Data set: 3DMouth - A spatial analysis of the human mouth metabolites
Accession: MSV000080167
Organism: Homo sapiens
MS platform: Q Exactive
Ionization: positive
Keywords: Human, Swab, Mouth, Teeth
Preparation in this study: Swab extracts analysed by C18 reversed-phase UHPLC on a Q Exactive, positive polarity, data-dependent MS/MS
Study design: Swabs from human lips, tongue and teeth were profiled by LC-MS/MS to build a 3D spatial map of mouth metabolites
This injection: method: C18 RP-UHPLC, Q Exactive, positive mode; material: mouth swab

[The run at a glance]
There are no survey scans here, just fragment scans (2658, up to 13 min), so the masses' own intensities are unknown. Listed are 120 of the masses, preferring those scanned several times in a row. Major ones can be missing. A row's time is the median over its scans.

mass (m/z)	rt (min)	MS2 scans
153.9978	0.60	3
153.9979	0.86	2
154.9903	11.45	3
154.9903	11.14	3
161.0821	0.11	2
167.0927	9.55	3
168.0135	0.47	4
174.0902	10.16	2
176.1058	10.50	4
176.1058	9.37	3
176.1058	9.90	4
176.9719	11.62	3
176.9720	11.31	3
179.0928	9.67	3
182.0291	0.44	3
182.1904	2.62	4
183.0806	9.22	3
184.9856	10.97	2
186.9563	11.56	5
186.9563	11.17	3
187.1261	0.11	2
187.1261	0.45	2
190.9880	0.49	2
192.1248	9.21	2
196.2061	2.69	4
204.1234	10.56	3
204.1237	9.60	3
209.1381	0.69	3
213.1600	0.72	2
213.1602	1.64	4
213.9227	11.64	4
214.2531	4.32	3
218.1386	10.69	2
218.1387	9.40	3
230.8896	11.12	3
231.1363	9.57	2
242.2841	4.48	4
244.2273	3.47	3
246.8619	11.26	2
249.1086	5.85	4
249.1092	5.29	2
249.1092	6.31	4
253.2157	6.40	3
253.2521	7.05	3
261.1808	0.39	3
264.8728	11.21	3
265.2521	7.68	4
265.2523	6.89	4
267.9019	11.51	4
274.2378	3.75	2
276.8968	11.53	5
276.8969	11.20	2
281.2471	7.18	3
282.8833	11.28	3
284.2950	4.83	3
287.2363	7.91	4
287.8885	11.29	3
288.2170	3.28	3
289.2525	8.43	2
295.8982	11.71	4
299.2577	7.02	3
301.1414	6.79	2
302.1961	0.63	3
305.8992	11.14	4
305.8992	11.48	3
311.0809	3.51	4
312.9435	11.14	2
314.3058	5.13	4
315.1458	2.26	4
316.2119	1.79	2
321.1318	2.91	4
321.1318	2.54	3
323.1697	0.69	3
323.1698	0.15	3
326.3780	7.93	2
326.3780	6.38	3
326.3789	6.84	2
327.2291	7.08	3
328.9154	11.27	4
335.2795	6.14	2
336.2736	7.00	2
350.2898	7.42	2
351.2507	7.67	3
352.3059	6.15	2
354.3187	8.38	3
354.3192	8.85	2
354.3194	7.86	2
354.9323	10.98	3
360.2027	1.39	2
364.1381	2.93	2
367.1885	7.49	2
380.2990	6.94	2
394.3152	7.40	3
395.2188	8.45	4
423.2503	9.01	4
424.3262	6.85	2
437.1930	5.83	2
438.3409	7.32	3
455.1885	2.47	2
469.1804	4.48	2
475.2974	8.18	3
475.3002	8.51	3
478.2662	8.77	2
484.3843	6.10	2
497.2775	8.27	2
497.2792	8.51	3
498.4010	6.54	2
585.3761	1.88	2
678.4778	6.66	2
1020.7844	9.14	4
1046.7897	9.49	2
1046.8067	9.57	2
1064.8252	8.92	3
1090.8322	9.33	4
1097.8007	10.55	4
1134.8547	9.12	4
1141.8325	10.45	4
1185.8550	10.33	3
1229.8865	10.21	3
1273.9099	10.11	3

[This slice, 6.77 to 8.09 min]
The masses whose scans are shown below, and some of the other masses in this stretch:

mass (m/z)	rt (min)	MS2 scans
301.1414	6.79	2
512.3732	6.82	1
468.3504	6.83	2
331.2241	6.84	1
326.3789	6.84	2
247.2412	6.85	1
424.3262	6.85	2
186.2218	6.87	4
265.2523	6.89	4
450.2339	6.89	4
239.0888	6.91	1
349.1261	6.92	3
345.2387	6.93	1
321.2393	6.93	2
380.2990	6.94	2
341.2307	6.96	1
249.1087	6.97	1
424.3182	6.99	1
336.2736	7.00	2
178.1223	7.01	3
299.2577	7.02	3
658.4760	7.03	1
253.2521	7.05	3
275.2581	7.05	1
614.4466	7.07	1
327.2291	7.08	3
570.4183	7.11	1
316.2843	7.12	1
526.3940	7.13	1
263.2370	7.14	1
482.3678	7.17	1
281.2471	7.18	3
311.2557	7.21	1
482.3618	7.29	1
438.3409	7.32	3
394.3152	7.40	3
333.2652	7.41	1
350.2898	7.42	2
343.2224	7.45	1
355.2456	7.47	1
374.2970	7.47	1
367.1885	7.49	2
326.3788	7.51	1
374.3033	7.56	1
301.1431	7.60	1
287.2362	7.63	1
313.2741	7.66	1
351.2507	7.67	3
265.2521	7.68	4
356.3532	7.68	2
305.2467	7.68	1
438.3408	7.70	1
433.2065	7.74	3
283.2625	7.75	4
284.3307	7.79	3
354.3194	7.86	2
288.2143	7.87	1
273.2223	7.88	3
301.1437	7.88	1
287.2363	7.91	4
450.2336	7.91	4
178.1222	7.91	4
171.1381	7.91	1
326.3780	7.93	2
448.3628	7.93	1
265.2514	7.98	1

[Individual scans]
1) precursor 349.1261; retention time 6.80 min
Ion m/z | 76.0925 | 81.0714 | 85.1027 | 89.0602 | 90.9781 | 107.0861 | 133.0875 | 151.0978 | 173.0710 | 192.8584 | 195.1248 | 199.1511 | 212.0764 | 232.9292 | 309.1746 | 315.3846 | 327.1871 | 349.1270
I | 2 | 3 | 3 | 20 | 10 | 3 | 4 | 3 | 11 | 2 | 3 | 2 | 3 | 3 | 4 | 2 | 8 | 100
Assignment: Low-mass fragments fit 107.0861 C8H11+, 89.0602 C4H9O2+, 85.1027 C6H13+, 81.0714 C6H9+.

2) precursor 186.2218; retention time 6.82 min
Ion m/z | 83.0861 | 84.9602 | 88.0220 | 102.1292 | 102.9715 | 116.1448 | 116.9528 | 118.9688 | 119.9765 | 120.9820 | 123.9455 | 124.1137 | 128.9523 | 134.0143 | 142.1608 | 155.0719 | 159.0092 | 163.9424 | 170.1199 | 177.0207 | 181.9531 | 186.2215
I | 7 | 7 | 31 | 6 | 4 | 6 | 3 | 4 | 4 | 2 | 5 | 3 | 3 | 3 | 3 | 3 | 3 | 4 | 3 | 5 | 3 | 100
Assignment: Ion formula probably C12H28N+. Possibly formed in the source.

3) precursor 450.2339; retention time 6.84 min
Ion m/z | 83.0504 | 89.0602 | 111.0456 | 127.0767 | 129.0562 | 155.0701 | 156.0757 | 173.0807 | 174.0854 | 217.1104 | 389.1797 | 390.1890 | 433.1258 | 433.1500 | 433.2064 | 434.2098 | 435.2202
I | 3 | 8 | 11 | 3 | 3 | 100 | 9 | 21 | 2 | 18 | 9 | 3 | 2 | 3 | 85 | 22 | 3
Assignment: [M+NH4]+ of C20H32O10, probably 1,4,7,14,17,20-hexaoxacyclohexacosane-8,13,21,26-tetrone, O=C1CCCCC(=O)OCCOCCOC(=O)CCCCC(=O)OCCOCCO1. Likely class: Carboxylic acids and derivatives.
Peaks: m/z 433.2064 C20H33O10+; m/z 389.1797 C18H29O9+; m/z 173.0807 C8H13O4+; m/z 155.0701 C8H11O3+; m/z 111.0456 C6H7O2+; m/z 89.0602 C4H9O2+
Candidates for C20H32O10 [M+NH4]+, with the chance of each: 1,4,7,14,17,20-hexaoxacyclohexacosane-8,13,21,26-tetrone, O=C1CCCCC(=O)OCCOCCOC(=O)CCCCC(=O)OCCOCCO1 (0.74); something else (0.26)

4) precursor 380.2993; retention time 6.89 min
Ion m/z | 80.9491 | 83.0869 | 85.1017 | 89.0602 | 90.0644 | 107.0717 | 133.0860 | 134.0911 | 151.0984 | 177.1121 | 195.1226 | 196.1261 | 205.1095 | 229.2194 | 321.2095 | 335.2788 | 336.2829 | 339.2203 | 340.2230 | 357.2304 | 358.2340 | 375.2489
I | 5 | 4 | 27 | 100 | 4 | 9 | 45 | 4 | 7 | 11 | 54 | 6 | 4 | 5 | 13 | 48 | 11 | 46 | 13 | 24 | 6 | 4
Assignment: Likely formula C19H38O6 ([M+NH4]+, ion C19H42NO6+). Likely class: Carboxylic acids and derivatives. This scan alone may not settle the call.
Peaks: m/z 335.2788 C18H39O5+; m/z 195.1226 C8H19O5+; m/z 177.1121 C8H17O4+; m/z 151.0984 C6H15O4+; m/z 133.0860 C6H13O3+; m/z 107.0717 C4H11O3+; m/z 89.0602 C4H9O2+; m/z 85.1017 C6H13+; m/z 83.0869 C6H11+
Candidates for C19H38O6 [M+NH4]+, with the chance of each: CCCCCCCCCCOCCOCCOCCOCCOC=O (in silico) (0.17); something else (0.83)

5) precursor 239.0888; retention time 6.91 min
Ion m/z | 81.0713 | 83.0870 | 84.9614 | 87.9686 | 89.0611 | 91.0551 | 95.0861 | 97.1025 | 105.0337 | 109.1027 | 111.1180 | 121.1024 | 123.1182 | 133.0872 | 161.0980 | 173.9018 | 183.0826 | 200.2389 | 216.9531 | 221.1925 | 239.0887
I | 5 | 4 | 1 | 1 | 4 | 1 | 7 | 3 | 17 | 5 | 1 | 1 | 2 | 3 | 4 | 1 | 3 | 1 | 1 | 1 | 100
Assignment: [M+Na]+ of C10H16O5; best candidate, uncertain: Lactone G (AA-DEG), O=C1CCCCC(=O)OCCOCCO1. This ion alone may not settle the call.
Peaks: m/z 239.0887 C10H16NaO5+ precursor; m/z 133.0872 C6H13O3+; m/z 121.1024 C9H13+; m/z 111.1180 C8H15+; m/z 109.1027 C8H13+; m/z 105.0337 C7H5O+; m/z 97.1025 C7H13+; m/z 95.0861 C7H11+; m/z 91.0551 C7H7+; m/z 89.0611 C4H9O2+; m/z 83.0870 C6H11+; m/z 81.0713 C6H9+

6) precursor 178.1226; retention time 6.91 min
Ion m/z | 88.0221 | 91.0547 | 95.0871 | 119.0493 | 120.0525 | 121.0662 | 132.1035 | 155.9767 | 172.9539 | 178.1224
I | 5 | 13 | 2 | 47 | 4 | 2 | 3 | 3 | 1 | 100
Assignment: Ion formula probably C11H16NO+. This scan alone may not settle the call.
Peaks: m/z 178.1224 C11H16NO+ precursor; m/z 121.0662 C8H9O+; m/z 119.0493 C8H7O+; m/z 95.0871 C7H11+; m/z 91.0547 C7H7+

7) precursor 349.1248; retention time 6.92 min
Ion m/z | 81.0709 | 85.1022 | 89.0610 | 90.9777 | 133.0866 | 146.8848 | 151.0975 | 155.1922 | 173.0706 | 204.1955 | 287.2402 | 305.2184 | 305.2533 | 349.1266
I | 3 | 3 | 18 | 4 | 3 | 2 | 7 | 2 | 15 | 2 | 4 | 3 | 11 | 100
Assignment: Low-mass fragments fit 89.0610 C4H9O2+, 85.1022 C6H13+, 81.0709 C6H9+.

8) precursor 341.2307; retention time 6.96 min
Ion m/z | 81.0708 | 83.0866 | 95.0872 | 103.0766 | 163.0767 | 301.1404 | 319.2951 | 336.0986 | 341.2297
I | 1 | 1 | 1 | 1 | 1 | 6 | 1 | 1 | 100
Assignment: Composition C17H34NaO5+; not identified further. This ion alone may not settle the call.

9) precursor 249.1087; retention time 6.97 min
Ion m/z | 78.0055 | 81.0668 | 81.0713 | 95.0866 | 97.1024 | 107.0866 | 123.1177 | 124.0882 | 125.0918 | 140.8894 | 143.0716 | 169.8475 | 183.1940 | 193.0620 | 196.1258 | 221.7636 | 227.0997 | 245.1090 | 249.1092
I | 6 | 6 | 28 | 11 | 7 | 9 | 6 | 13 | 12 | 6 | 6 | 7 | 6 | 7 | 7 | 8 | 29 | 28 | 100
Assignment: Low-mass fragments fit 143.0716 C7H11O3+, 123.1177 C9H15+, 107.0866 C8H11+, 97.1024 C7H13+, 81.0713 C6H9+.

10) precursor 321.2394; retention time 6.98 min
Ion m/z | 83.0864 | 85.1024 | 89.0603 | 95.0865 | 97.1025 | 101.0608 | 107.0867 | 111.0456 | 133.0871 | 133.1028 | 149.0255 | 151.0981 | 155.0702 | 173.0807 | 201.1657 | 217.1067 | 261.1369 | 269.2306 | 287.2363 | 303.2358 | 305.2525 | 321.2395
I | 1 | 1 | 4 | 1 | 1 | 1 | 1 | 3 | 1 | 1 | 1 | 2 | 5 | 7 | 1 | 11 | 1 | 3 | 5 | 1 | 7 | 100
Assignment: Ion formula probably C18H34NaO3+. This scan alone may not settle the call.

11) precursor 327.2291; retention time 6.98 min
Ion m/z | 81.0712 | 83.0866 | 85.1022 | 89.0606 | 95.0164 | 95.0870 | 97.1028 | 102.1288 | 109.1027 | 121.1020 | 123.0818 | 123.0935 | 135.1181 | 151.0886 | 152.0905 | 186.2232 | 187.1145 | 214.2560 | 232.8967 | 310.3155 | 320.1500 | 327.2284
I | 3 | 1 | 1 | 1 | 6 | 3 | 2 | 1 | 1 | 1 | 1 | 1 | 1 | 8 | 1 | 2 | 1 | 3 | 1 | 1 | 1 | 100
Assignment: Ion formula probably C20H32NaO2+. This scan alone may not settle the call.

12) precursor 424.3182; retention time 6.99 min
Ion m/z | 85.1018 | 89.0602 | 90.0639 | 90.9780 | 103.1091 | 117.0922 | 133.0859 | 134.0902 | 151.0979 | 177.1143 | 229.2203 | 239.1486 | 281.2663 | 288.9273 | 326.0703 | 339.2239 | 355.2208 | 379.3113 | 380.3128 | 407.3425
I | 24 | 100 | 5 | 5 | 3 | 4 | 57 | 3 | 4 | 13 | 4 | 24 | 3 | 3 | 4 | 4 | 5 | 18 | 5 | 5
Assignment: Low-mass fragments fit 89.0602 C4H9O2+, 85.1018 C6H13+.

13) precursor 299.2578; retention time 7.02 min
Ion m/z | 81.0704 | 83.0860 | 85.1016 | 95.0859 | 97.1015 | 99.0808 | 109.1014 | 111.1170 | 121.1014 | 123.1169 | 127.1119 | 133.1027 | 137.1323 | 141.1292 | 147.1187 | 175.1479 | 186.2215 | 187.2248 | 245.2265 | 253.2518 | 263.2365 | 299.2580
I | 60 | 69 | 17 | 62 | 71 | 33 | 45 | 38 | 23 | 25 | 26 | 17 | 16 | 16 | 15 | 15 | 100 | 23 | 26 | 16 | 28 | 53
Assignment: Likely formula C18H34O3 ([M+H]+, ion C18H35O3+).
Peaks: m/z 299.2580 C18H35O3+ precursor; m/z 263.2365 C18H31O+; m/z 253.2518 C17H33O+; m/z 245.2265 C18H29+; m/z 147.1187 C11H15+; m/z 141.1292 C9H17O+; m/z 137.1323 C10H17+; m/z 133.1027 C10H13+; m/z 127.1119 C8H15O+; m/z 123.1169 C9H15+; m/z 121.1014 C9H13+; m/z 111.1170 C8H15+; m/z 109.1014 C8H13+; m/z 99.0808 C6H11O+; m/z 97.1015 C7H13+; m/z 95.0859 C7H11+; m/z 85.1016 C6H13+; m/z 83.0860 C6H11+; m/z 81.0704 C6H9+
Candidates for C18H34O3 [M+H]+, with the chance of each: FA 18:1+1O, CCCCCCCCC1OC1CCCCCCCC(=O)O (0.10); something else (0.90)

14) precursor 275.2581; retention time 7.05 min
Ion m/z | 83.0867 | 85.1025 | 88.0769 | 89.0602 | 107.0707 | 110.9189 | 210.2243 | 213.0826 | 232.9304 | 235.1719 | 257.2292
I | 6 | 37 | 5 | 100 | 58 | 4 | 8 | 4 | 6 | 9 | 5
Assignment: [M+H]+ of C16H34O3; probably 2-(2-dodecoxyethoxy)ethanol, CCCCCCCCCCCCOCCOCCO or a near isomer. Likely class: Organooxygen compounds.
Peaks: m/z 107.0707 C4H11O3+; m/z 85.1025 C6H13+; m/z 83.0867 C6H11+

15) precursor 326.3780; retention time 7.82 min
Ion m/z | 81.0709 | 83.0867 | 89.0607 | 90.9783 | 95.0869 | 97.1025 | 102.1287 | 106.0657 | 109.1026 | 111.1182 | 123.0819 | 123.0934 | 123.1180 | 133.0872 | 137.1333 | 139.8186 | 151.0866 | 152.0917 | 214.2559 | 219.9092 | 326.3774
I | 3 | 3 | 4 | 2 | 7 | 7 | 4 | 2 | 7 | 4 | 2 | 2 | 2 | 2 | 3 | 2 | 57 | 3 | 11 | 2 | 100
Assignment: Ion formula probably C22H48N+. The call may need more than this one scan.

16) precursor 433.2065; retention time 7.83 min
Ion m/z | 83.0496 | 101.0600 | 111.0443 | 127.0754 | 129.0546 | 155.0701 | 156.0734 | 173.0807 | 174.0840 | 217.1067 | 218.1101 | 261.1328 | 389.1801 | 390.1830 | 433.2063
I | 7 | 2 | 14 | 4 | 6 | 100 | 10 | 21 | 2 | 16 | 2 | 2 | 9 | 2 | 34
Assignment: [M+H]+ of C20H32O10; best candidate, uncertain: 1,4,7,14,17,20-hexaoxacyclohexacosane-8,13,21,26-tetrone, O=C1CCCCC(=O)OCCOCCOC(=O)CCCCC(=O)OCCOCCO1. Likely class: Carboxylic acids and derivatives.
Peaks: m/z 433.2063 C20H33O10+ precursor; m/z 389.1801 C18H29O9+; m/z 217.1067 C10H17O5+; m/z 173.0807 C8H13O4+; m/z 155.0701 C8H11O3+; m/z 129.0546 C6H9O3+; m/z 127.0754 C7H11O2+; m/z 111.0443 C6H7O2+; m/z 83.0496 C5H7O+
Candidates for C20H32O10 [M+H]+, with the chance of each: 1,4,7,14,17,20-hexaoxacyclohexacosane-8,13,21,26-tetrone, O=C1CCCCC(=O)OCCOCCOC(=O)CCCCC(=O)OCCOCCO1 (0.67); something else (0.33)

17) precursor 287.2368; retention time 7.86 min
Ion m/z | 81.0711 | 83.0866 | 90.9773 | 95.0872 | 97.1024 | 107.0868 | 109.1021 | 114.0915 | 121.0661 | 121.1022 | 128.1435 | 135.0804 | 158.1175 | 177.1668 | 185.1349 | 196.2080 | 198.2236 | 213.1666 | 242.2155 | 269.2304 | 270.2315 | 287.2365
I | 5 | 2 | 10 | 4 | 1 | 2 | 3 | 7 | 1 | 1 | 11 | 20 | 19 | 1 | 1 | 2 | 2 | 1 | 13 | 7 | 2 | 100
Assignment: Composition C20H31O+; not identified further. This scan alone may not settle the call.

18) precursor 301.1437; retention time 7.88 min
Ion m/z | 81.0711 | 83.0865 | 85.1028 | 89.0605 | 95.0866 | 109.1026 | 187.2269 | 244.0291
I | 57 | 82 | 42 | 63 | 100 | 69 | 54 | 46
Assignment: Likely formula C16H22O4 ([M+Na]+, ion C16H22NaO4+). This ion alone may not settle the call.
Peaks: m/z 109.1026 C8H13+; m/z 95.0866 C7H11+; m/z 85.1028 C6H13+; m/z 83.0865 C6H11+; m/z 81.0711 C6H9+

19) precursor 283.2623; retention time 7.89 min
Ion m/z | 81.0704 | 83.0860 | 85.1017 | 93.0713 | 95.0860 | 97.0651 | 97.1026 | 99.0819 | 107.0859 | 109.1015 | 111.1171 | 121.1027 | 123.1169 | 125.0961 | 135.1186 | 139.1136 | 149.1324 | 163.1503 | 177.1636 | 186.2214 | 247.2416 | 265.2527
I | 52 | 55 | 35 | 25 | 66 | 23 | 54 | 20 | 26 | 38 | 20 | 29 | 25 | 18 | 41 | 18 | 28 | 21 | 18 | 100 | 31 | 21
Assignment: Composition C18H35O2+; not identified further. This scan alone may not settle the call.
Peaks: m/z 265.2527 C18H33O+; m/z 247.2416 C18H31+; m/z 149.1324 C11H17+; m/z 139.1136 C9H15O+; m/z 135.1186 C10H15+; m/z 125.0961 C8H13O+; m/z 123.1169 C9H15+; m/z 121.1027 C9H13+; m/z 111.1171 C8H15+; m/z 109.1015 C8H13+; m/z 107.0859 C8H11+; m/z 99.0819 C6H11O+; m/z 97.1026 C7H13+; m/z 97.0651 C6H9O+; m/z 95.0860 C7H11+; m/z 93.0713 C7H9+; m/z 85.1017 C6H13+; m/z 83.0860 C6H11+; m/z 81.0704 C6H9+

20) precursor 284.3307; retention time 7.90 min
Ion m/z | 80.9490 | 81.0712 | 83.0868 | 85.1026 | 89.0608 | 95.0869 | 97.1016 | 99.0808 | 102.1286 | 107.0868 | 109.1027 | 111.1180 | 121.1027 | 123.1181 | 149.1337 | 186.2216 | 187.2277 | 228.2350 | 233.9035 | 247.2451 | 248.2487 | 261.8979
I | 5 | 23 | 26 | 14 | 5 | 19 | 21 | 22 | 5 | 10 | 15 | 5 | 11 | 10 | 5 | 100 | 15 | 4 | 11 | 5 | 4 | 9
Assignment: Formula candidates: C19H42N+, score 0.74. Assuming C19H42N+: assigned ions: 186.2216 C12H28N+, 111.1180 C8H15+, 102.1286 C6H16N+, 97.1016 C7H13+, 85.1026 C6H13+, 83.0868 C6H11+.

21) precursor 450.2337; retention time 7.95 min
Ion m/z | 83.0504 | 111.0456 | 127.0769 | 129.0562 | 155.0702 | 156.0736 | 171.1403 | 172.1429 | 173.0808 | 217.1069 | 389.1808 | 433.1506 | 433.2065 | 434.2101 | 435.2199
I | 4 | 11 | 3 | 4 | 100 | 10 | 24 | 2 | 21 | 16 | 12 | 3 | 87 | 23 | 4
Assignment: [M+NH4]+ of C20H32O10, probably 1,4,7,14,17,20-hexaoxacyclohexacosane-8,13,21,26-tetrone, O=C1CCCCC(=O)OCCOCCOC(=O)CCCCC(=O)OCCOCCO1. Likely class: Carboxylic acids and derivatives.
Peaks: m/z 433.2065 C20H33O10+; m/z 389.1808 C18H29O9+; m/z 217.1069 C10H17O5+; m/z 173.0808 C8H13O4+; m/z 155.0702 C8H11O3+; m/z 129.0562 C6H9O3+; m/z 111.0456 C6H7O2+
Candidates for C20H32O10 [M+NH4]+, with the chance of each: 1,4,7,14,17,20-hexaoxacyclohexacosane-8,13,21,26-tetrone, O=C1CCCCC(=O)OCCOCCOC(=O)CCCCC(=O)OCCOCCO1 (0.73); something else (0.27)

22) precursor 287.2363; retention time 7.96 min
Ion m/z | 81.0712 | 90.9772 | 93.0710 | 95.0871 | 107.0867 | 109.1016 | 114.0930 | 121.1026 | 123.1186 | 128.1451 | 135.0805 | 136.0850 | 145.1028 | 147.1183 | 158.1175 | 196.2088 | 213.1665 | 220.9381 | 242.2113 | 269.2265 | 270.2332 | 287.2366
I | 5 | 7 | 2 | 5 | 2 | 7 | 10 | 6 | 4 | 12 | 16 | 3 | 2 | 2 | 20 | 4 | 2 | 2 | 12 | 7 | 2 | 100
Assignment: Ion formula probably C20H31O+. This scan alone may not settle the call.

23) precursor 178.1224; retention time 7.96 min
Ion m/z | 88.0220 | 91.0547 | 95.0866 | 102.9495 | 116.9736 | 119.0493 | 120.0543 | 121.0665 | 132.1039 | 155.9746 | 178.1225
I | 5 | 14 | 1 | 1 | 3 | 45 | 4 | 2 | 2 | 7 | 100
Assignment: Composition C11H16NO+; not identified further. This scan alone may not settle the call.
Peaks: m/z 178.1225 C11H16NO+ precursor; m/z 119.0493 C8H7O+; m/z 91.0547 C7H7+

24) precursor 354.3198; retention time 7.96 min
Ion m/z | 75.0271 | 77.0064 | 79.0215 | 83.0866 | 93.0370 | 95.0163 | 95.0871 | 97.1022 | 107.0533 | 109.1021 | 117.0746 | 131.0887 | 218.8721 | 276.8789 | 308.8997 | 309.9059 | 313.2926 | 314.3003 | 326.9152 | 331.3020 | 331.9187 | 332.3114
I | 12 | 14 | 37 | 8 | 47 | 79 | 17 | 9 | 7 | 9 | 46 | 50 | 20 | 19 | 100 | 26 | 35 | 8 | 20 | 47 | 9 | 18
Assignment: Low-mass fragments fit 109.1021 C8H13+, 97.1022 C7H13+, 95.0871 C7H11+, 83.0866 C6H11+.

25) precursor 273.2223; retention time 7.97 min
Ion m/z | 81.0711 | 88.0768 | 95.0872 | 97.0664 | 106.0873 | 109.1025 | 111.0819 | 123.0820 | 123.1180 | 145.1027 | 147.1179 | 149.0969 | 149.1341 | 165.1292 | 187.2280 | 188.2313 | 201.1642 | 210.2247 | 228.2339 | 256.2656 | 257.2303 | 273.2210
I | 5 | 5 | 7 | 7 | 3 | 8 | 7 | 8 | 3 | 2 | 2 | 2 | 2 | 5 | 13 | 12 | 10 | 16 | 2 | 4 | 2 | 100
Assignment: Ion formula probably C19H29O+. This scan alone may not settle the call.
Peaks: m/z 273.2210 C19H29O+ precursor; m/z 201.1642 C15H21+; m/z 165.1292 C11H17O+; m/z 149.1341 C11H17+; m/z 149.0969 C10H13O+; m/z 147.1179 C11H15+; m/z 145.1027 C11H13+; m/z 123.1180 C9H15+; m/z 123.0820 C8H11O+; m/z 111.0819 C7H11O+; m/z 109.1025 C8H13+; m/z 97.0664 C6H9O+; m/z 95.0872 C7H11+; m/z 81.0711 C6H9+

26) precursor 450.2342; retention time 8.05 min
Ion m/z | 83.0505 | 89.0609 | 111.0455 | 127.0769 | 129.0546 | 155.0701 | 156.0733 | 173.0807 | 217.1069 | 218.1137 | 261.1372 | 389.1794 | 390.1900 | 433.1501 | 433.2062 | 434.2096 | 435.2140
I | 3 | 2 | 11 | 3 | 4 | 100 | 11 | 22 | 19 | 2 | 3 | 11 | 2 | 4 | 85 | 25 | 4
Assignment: [M+NH4]+ of C20H32O10, probably 1,4,7,14,17,20-hexaoxacyclohexacosane-8,13,21,26-tetrone, O=C1CCCCC(=O)OCCOCCOC(=O)CCCCC(=O)OCCOCCO1. Likely class: Carboxylic acids and derivatives.
Peaks: m/z 433.2062 C20H33O10+; m/z 389.1794 C18H29O9+; m/z 217.1069 C10H17O5+; m/z 173.0807 C8H13O4+; m/z 155.0701 C8H11O3+; m/z 111.0455 C6H7O2+
Candidates for C20H32O10 [M+NH4]+, with the chance of each: 1,4,7,14,17,20-hexaoxacyclohexacosane-8,13,21,26-tetrone, O=C1CCCCC(=O)OCCOCCOC(=O)CCCCC(=O)OCCOCCO1 (0.74); something else (0.26)

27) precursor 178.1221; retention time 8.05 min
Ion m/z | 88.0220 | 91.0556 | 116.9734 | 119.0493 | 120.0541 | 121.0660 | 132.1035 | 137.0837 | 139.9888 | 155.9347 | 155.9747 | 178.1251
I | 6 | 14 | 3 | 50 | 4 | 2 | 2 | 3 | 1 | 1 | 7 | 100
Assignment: Precursor loses C3H9N to 119.0493. Formula candidates: C11H16NO+, score 0.76. If right, neutral C11H15NO, [M+H]+. Assuming C11H16NO+: assigned ions: 121.0660 C8H9O+, 119.0493 C8H7O+, 91.0556 C7H7+.

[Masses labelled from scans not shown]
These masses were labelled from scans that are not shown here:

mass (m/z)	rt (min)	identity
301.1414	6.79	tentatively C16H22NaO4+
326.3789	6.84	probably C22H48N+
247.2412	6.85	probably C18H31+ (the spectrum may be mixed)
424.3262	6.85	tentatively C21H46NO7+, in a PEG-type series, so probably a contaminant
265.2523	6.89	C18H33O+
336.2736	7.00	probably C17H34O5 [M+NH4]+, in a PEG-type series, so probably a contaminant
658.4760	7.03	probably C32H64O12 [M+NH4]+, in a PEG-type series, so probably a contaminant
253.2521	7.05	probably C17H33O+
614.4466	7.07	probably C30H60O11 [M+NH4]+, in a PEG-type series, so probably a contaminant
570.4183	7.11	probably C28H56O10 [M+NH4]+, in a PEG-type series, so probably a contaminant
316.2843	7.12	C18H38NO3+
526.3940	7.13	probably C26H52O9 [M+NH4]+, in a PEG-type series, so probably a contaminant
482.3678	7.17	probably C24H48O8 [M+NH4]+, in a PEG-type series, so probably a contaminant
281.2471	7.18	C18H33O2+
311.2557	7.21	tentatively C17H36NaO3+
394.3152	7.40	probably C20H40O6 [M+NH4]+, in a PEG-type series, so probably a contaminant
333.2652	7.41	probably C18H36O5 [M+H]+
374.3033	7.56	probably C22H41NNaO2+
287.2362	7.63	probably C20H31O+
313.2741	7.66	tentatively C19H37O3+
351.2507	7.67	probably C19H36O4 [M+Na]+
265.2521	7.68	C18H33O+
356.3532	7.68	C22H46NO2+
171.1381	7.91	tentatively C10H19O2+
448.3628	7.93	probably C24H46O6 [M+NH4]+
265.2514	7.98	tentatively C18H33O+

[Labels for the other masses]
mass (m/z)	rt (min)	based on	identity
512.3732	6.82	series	likely a PEG-type polymer or detergent, in a series 44.026 Da apart in neutral mass
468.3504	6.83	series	likely a PEG-type polymer or detergent, in a series 44.026 Da apart in neutral mass
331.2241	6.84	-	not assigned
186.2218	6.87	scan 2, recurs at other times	tentatively C12H28N+ (perhaps background, or a peak's tail)
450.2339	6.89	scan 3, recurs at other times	likely 1,4,7,14,17,20-hexaoxacyclohexacosane-8,13,21,26-tetrone, C20H32O10 [M+NH4]+, usually a lab contaminant (perhaps background, or a peak's tail)
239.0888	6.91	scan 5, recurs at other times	tentatively Lactone G (AA-DEG), C10H16O5 [M+Na]+, usually a lab contaminant (perhaps background, or a peak's tail)
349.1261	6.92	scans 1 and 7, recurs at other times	not assigned (perhaps background, or a peak's tail)
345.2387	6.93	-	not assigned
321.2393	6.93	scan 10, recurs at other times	tentatively C18H34NaO3+ (perhaps background, or a peak's tail)
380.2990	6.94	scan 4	probably C19H38O6 [M+NH4]+, in a PEG-type series, so probably a contaminant
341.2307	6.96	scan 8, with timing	probably [M+Na]+ of the molecule that gives 336.2736 (C17H34O5), in a PEG-type series, so probably a contaminant
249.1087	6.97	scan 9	not assigned
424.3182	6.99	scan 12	not assigned
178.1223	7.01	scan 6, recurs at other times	tentatively C11H16NO+ (perhaps background, or a peak's tail)
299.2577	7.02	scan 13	probably C18H34O3 [M+H]+
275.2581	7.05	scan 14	likely 2-(2-dodecoxyethoxy)ethanol or an isomer, C16H34O3 [M+H]+, usually a lab contaminant
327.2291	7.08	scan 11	tentatively C20H32NaO2+
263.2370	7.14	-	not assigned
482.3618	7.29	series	likely a PEG-type polymer or detergent, in a series 44.026 Da apart in neutral mass
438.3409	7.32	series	likely a PEG-type polymer or detergent, in a series 44.026 Da apart in neutral mass
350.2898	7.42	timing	probably [M+NH4]+ of the molecule that gives 333.2652 (C18H36O5)
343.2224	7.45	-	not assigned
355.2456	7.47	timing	probably [M+Na]+ of the molecule that gives 333.2652 (C18H36O5)
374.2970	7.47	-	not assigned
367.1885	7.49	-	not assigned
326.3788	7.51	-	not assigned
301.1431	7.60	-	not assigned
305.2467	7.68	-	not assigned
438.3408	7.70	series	likely a PEG-type polymer or detergent, in a series 44.026 Da apart in neutral mass
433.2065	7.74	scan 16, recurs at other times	tentatively 1,4,7,14,17,20-hexaoxacyclohexacosane-8,13,21,26-tetrone, C20H32O10 [M+H]+, usually a lab contaminant (perhaps background, or a peak's tail)
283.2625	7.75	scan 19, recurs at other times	probably C18H35O2+ (perhaps background, or a peak's tail)
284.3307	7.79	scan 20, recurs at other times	not assigned (perhaps background, or a peak's tail)
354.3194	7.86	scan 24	not assigned
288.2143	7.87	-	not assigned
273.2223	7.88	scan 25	tentatively C19H29O+
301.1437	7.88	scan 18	probably C16H22O4 [M+Na]+
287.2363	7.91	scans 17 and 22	probably C20H31O+
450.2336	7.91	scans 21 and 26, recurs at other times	likely 1,4,7,14,17,20-hexaoxacyclohexacosane-8,13,21,26-tetrone, C20H32O10 [M+NH4]+, usually a lab contaminant (perhaps background, or a peak's tail)
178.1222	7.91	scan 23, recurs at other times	probably C11H16NO+ (perhaps background, or a peak's tail)
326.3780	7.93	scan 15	tentatively C22H48N+

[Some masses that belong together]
- At 7.00 min, 2 masses probably come from one molecule, C17H34O5, in a PEG-type series, so probably a contaminant: 336.2736 [M+NH4]+ and 341.2307 [M+Na]+.
- At 7.41 min, 3 masses probably come from one molecule, C18H36O5: 333.2652 [M+H]+, 355.2456 [M+Na]+ and 350.2898 [M+NH4]+.